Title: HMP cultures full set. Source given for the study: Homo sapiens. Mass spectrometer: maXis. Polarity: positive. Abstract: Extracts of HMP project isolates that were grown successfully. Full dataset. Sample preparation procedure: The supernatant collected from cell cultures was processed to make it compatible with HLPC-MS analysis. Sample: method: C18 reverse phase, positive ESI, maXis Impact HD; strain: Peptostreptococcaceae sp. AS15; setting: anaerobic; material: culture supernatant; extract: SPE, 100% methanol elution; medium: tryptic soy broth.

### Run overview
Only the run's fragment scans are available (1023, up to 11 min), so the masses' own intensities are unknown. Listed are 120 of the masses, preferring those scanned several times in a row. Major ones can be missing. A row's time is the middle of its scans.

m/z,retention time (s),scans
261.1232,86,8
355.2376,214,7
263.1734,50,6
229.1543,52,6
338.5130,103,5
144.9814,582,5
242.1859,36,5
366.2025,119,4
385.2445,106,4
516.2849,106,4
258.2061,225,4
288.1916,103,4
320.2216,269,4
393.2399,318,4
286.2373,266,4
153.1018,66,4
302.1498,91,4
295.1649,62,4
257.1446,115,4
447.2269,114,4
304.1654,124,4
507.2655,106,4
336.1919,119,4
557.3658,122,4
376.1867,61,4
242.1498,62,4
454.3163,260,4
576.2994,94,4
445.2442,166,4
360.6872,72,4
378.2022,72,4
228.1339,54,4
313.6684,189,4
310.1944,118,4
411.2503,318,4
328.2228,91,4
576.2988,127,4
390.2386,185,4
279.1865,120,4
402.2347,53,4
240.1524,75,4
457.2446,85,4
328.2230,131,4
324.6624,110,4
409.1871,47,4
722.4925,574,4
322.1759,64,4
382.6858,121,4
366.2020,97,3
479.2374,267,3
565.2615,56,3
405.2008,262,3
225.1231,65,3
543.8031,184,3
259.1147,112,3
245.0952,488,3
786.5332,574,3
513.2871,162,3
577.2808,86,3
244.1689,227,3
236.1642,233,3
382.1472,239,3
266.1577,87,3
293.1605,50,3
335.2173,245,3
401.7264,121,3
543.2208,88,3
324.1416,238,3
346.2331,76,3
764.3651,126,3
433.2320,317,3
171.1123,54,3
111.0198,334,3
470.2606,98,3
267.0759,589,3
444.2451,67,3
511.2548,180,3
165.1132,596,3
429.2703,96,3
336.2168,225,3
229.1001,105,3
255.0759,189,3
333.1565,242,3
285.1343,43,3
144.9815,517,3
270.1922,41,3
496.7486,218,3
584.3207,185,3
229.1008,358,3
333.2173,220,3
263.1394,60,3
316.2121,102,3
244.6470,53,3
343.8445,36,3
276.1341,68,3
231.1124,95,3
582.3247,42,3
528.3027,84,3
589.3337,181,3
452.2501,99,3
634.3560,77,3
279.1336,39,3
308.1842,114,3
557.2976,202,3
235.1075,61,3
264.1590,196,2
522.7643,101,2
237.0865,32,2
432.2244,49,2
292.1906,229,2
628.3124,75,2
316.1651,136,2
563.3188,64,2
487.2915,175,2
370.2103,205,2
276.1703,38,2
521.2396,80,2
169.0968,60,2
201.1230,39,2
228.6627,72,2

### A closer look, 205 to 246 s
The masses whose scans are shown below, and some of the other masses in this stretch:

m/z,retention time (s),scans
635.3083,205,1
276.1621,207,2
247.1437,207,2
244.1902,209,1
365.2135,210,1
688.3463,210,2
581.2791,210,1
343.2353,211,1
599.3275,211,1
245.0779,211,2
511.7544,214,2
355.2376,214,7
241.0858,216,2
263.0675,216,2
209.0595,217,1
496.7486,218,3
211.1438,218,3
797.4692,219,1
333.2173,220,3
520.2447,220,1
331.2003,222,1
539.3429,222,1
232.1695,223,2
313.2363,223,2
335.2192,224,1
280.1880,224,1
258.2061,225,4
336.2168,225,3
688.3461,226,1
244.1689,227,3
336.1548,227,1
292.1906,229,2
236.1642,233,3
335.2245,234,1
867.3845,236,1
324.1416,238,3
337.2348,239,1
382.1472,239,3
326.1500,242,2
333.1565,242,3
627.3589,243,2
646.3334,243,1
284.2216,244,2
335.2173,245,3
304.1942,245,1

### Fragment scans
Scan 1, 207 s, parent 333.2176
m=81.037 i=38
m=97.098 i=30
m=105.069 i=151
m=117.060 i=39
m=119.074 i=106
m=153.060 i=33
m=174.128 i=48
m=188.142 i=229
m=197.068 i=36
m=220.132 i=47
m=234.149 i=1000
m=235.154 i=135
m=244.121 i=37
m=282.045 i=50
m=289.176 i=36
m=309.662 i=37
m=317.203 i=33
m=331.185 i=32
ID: Ion C19H29N2O3+, likely [M+H]+ of C19H28N2O3; structure open. This scan alone may not settle the call.

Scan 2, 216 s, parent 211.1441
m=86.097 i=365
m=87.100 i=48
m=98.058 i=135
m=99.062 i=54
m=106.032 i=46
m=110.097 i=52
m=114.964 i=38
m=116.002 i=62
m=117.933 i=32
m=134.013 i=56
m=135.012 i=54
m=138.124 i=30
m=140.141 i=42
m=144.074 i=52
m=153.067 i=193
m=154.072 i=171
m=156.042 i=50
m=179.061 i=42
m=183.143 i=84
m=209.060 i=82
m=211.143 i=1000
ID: The ion is C11H19N2O2+. This scan alone may not settle the call.

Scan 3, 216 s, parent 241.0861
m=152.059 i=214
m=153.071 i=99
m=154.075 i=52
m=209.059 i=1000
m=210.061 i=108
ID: Mass differences fit CH4O to 209.059. Ion C15H13O3+, likely [M+H]+ of C15H12O3; structure open. This scan alone may not settle the call.
Possible structures for C15H12O3 [M+H]+ (probability):
- Methyl 2-benzoylbenzoate, COC(=O)c1ccccc1C(=O)c1ccccc1, p=0.35
- none of these, p=0.65

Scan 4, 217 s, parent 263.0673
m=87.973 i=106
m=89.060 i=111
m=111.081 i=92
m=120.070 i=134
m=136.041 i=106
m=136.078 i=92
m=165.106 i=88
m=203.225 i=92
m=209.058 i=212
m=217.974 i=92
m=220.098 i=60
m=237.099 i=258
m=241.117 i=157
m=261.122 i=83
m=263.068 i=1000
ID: Appears at about the same time as scan 3, and the two masses fit one molecule, C15H12O3, as [M+H]+ there and [M+Na]+ here. That would make the ion C15H12NaO3+.

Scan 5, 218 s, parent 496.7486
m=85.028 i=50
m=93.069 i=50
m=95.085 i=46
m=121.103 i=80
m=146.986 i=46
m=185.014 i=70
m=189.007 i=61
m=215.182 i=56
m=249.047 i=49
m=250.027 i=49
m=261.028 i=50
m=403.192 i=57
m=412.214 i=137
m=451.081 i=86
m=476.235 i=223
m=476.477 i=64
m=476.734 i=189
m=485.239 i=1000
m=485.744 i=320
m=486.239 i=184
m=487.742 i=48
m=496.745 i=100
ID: Low-mass fragments fit 93.069 C7H9+, 85.028 C4H5O2+.

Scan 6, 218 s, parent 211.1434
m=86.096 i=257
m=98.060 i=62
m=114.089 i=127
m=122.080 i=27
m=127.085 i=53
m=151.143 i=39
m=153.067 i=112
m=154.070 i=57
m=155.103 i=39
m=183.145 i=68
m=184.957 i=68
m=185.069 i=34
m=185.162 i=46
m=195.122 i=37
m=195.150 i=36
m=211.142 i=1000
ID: Tentatively Cyclo(proline-leucine), CC(C)CC1NC(=O)C2CCCN2C1=O or a related isomer (C11H18N2O2, [M+H]+).

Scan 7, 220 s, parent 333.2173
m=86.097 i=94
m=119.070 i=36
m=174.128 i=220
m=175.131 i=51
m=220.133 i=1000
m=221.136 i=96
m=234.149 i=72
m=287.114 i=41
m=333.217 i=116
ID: Ion C19H29N2O3+, likely [M+H]+ of C19H28N2O3; structure open. This scan alone may not settle the call.

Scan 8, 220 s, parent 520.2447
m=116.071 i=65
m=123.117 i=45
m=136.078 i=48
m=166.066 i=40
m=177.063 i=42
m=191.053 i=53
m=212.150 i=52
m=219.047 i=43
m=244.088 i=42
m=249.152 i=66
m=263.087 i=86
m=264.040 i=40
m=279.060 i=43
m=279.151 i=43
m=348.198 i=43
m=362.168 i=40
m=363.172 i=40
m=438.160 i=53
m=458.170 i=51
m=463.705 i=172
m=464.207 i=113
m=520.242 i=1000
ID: Low-mass fragments fit 123.117 C9H15+.

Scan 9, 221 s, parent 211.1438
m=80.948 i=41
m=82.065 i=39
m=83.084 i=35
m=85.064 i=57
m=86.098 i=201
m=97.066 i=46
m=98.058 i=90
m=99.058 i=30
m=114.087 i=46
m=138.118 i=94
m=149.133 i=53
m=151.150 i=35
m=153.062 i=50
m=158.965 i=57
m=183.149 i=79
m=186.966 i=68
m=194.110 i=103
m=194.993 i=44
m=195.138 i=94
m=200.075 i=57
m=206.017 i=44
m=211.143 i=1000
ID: Mass differences fit CO to 183.149. Ion C11H19N2O2+, likely [M+H]+ of C11H18N2O2; structure open.

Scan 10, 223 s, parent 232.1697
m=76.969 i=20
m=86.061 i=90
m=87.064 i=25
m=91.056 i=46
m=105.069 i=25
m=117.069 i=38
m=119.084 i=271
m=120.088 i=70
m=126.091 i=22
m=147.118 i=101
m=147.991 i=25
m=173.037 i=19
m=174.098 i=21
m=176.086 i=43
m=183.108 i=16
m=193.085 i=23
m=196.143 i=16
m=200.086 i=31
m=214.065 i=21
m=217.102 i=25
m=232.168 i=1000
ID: Tentative composition C15H22NO+.

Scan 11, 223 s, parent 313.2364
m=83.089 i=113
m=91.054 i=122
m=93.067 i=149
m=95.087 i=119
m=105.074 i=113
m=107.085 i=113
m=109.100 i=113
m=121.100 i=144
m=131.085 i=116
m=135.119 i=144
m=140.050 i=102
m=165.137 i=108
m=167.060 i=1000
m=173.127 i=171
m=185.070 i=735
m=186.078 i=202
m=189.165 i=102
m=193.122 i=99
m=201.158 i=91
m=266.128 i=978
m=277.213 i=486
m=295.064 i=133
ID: Low-mass fragments fit 121.100 C9H13+, 107.085 C8H11+, 91.054 C7H7+.

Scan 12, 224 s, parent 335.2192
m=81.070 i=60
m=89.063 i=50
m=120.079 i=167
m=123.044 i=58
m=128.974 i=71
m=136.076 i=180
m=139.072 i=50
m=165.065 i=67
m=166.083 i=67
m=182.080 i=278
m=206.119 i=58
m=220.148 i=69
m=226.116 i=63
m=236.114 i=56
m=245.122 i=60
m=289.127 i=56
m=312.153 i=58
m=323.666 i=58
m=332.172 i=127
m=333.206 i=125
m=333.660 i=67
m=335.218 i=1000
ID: Low-mass fragments fit 81.070 C6H9+.

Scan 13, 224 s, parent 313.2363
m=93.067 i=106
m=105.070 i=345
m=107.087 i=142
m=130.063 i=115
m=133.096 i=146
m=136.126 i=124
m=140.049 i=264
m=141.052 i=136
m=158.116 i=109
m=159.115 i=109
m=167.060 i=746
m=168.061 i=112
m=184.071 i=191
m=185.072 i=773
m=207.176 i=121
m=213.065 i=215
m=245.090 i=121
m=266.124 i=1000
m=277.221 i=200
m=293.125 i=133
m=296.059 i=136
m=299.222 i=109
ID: No confident match or formula.

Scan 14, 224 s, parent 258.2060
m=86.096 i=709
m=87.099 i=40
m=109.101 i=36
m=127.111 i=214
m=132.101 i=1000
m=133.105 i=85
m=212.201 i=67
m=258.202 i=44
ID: Ion C14H28NO3+, likely [M+H]+ of C14H27NO3; structure open. Class: Carboxylic acids and derivatives.
Possible structures for C14H27NO3 [M+H]+ (probability):
- Leu-C8:0, CCCCCCCC(=O)NC(CC(C)C)C(=O)O, p=0.14
- 3-methyl-2-(octanoylamino)pentanoic acid, CCCCCCCC(=O)NC(C(=O)O)C(C)CC (in silico), p=0.06
- none of these, p=0.80

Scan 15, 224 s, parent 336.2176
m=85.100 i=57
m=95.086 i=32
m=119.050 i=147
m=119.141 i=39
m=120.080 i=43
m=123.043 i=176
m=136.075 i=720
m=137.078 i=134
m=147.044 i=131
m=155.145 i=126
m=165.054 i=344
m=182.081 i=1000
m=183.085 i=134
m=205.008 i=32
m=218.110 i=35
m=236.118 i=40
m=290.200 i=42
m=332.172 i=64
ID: [M+H]+ of C19H29NO4, probably C10:0 N-Acyl Tyrosine, CCCCCCCCCC(=O)NC(Cc1ccc(O)cc1)C(=O)O. Class: Carboxylic acids and derivatives.
Possible structures for C19H29NO4 [M+H]+ (probability):
- C10:0 N-Acyl Tyrosine, CCCCCCCCCC(=O)NC(Cc1ccc(O)cc1)C(=O)O, p=0.75
- none of these, p=0.25

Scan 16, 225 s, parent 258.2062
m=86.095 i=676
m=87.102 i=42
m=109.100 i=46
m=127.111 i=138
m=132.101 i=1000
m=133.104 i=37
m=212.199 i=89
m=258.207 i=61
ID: Ion C14H28NO3+, likely [M+H]+ of C14H27NO3; structure open. Class: Carboxylic acids and derivatives.
Possible structures for C14H27NO3 [M+H]+ (probability):
- Leu-C8:0, CCCCCCCC(=O)NC(CC(C)C)C(=O)O, p=0.14
- 3-methyl-2-(octanoylamino)pentanoic acid, CCCCCCCC(=O)NC(C(=O)O)C(C)CC (in silico), p=0.06
- none of these, p=0.80

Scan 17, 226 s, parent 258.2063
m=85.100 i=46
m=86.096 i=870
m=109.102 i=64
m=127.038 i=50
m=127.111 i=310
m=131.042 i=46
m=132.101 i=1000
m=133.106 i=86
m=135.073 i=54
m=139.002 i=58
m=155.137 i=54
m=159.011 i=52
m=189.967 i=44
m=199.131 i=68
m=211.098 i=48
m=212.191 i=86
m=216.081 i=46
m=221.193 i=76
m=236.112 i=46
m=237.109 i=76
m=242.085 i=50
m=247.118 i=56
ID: Ion C14H28NO3+, likely [M+H]+ of C14H27NO3; structure open. Class: Carboxylic acids and derivatives. This scan alone may not settle the call.
Possible structures for C14H27NO3 [M+H]+ (probability):
- Leu-C8:0, CCCCCCCC(=O)NC(CC(C)C)C(=O)O, p=0.19
- 2-(3,5-dimethylhexanoylamino)hexanoic acid, CCCCC(NC(=O)CC(C)CC(C)C)C(=O)O, p=0.03
- none of these, p=0.78

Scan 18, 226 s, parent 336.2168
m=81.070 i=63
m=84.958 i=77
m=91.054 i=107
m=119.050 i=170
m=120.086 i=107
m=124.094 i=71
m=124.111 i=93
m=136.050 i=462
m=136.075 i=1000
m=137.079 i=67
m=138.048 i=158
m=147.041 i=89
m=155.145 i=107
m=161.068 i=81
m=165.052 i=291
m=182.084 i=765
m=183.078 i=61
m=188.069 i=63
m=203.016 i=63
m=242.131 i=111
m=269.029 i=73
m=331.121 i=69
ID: The ion is C19H30NO4+. This scan alone may not settle the call. Much of the strong signal is not assigned to this ion.

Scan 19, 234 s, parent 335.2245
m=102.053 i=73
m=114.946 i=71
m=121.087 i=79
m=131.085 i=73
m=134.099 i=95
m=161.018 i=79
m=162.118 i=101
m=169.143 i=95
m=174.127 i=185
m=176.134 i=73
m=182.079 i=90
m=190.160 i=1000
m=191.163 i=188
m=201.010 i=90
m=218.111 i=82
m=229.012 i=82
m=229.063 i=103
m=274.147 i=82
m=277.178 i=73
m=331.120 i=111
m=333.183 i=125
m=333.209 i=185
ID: Low-mass fragments fit 174.127 C12H16N+, 131.085 C10H11+.

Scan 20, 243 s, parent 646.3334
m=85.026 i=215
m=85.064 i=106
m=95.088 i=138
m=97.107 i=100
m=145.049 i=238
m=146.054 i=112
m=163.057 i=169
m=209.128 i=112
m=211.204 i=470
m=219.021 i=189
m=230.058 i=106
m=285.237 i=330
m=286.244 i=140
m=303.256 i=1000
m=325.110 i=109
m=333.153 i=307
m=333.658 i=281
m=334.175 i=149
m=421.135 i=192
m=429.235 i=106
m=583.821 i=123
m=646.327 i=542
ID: Low-mass fragments fit 145.049 C6H9O4+.

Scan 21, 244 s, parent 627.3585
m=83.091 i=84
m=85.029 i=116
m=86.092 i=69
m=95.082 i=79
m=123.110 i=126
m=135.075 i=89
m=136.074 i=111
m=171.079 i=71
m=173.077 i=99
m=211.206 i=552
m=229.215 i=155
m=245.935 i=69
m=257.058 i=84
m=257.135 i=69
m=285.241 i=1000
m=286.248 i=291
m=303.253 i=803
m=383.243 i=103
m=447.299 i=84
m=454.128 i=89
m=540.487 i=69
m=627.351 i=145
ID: Mass differences fit C12H20O10 to 303.253. Tentative composition C29H55O14+.

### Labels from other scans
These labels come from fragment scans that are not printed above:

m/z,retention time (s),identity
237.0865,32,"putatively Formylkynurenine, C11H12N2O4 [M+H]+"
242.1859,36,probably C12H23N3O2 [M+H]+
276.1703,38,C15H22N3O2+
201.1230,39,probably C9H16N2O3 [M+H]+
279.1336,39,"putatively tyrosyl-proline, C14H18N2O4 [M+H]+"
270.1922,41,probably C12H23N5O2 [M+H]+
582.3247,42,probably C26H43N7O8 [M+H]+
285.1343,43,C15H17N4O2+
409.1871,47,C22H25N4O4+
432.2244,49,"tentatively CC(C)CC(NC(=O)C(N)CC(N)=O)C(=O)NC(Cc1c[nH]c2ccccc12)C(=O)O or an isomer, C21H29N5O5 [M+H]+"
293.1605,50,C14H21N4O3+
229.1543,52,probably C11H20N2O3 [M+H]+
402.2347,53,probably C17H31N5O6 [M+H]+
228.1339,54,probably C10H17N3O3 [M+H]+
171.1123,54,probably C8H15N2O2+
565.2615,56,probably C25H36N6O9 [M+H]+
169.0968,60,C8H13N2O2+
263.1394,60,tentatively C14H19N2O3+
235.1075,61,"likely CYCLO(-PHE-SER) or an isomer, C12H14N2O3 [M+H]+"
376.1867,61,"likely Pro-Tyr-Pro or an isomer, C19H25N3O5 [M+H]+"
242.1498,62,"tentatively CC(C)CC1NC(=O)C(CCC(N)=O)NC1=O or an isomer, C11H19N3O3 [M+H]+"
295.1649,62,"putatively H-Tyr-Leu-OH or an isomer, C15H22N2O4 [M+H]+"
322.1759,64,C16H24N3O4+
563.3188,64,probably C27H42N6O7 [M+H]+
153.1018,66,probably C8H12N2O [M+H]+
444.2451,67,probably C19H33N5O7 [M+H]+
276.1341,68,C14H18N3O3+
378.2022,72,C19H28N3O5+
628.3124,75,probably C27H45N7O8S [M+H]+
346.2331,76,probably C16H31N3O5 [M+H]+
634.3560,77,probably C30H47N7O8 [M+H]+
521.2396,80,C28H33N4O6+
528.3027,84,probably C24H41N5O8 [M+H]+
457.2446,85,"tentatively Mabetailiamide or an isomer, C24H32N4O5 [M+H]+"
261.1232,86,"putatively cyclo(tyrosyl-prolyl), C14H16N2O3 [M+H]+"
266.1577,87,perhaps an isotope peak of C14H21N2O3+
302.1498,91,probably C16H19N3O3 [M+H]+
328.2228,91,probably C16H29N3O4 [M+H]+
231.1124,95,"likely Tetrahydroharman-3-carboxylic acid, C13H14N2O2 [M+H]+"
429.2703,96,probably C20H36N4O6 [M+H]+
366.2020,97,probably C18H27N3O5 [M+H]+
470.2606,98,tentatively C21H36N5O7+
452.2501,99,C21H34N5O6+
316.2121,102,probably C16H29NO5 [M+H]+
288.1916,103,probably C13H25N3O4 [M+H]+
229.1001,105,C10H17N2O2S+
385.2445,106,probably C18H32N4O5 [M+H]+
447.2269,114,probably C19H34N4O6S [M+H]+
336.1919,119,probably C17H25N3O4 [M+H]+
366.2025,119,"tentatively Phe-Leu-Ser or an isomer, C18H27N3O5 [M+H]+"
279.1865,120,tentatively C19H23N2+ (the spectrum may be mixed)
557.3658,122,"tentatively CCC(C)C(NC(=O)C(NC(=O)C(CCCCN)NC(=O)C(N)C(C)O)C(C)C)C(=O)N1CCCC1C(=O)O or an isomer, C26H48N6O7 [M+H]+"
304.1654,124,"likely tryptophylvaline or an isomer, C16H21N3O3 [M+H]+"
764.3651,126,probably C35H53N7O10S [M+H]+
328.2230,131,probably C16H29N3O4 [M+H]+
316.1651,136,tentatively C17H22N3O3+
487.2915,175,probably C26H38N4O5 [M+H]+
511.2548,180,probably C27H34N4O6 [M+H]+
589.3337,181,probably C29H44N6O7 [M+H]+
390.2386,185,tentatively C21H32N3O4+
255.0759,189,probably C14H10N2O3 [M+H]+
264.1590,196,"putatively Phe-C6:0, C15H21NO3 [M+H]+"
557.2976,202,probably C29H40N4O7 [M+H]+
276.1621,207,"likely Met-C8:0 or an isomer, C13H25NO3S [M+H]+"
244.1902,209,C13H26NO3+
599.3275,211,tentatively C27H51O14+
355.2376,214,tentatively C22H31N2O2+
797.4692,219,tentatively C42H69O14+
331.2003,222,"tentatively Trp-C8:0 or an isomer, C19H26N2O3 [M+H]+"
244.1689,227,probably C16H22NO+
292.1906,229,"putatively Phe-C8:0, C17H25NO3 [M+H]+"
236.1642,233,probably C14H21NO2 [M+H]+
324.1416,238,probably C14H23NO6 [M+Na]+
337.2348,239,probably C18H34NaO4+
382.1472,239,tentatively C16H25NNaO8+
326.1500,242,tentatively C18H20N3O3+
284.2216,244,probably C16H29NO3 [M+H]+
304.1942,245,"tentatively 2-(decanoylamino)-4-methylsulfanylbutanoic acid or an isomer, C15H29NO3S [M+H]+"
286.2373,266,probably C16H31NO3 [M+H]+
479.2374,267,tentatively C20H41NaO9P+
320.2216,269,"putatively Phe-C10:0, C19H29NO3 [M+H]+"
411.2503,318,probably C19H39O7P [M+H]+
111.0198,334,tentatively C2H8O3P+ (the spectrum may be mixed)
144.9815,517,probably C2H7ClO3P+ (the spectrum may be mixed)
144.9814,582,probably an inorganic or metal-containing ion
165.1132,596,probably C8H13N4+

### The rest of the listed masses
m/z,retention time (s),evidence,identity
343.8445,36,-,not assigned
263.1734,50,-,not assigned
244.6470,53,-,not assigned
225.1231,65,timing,probably [M+H-NH3]+ of the molecule that gives 242.1498 (tentatively CC(C)CC1NC(=O)C(CCC(N)=O)NC1=O or an isomer)
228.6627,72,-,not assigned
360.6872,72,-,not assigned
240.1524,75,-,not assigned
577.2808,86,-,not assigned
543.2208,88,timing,probably [2M+Na]+ of the molecule that gives 261.1232 (putatively cyclo(tyrosyl-prolyl))
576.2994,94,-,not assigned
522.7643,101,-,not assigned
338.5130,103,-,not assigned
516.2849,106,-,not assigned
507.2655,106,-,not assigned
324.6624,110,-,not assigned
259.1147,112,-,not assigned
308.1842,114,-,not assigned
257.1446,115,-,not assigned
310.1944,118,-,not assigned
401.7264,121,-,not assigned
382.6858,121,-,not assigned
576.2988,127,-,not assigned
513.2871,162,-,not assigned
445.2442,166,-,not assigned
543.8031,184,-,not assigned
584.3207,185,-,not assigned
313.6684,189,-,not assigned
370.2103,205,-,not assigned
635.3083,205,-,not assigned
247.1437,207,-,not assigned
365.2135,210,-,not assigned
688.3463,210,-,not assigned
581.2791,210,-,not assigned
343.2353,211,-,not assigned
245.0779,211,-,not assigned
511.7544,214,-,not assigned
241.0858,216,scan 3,probably C15H12O3 [M+H]+
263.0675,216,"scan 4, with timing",probably [M+Na]+ of the molecule that gives 241.0858 (C15H12O3)
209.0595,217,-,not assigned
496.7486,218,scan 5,not assigned
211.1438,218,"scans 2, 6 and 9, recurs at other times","tentatively Cyclo(proline-leucine) or an isomer, C11H18N2O2 [M+H]+ (perhaps background, or a peak's tail)"
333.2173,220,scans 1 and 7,probably C19H28N2O3 [M+H]+
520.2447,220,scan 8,not assigned
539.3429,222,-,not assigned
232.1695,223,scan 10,tentatively C15H22NO+
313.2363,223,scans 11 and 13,not assigned
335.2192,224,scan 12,not assigned
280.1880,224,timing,probably [M+Na]+ of the molecule that gives 258.2061 (C14H27NO3)
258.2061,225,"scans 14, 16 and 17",probably C14H27NO3 [M+H]+
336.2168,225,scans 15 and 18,"likely C10:0 N-Acyl Tyrosine, C19H29NO4 [M+H]+"
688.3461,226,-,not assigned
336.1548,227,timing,probably [M+2Na-H]+ of the molecule that gives 292.1906 (putatively Phe-C8:0)
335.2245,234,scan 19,not assigned
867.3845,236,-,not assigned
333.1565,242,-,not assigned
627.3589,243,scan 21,tentatively C29H55O14+
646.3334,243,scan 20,not assigned
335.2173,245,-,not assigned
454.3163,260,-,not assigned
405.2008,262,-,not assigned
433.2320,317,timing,probably [M+Na]+ of the molecule that gives 411.2503 (C19H39O7P)
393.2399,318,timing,probably [M+H-H2O]+ of the molecule that gives 411.2503 (C19H39O7P)
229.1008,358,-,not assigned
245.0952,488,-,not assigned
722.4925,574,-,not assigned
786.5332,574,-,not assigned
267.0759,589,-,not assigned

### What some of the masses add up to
- At 62 s, 2 masses probably come from one molecule, tentatively CC(C)CC1NC(=O)C(CCC(N)=O)NC1=O or an isomer (C11H19N3O3): 242.1498 [M+H]+ and 225.1231 [M+H-NH3]+.
- At 86 s, 2 masses probably come from one molecule, putatively cyclo(tyrosyl-prolyl) (C14H16N2O3): 261.1232 [M+H]+ and 543.2208 [2M+Na]+.
- At 216 s, 2 masses probably come from one molecule, C15H12O3: 241.0858 [M+H]+ and 263.0675 [M+Na]+.
- At 225 s, 2 masses probably come from one molecule, C14H27NO3: 258.2061 [M+H]+ and 280.1880 [M+Na]+.
- At 229 s, 2 masses probably come from one molecule, putatively Phe-C8:0 (C17H25NO3): 292.1906 [M+H]+ and 336.1548 [M+2Na-H]+.
- At 318 s, 3 masses probably come from one molecule, C19H39O7P: 411.2503 [M+H]+, 433.2320 [M+Na]+ and 393.2399 [M+H-H2O]+.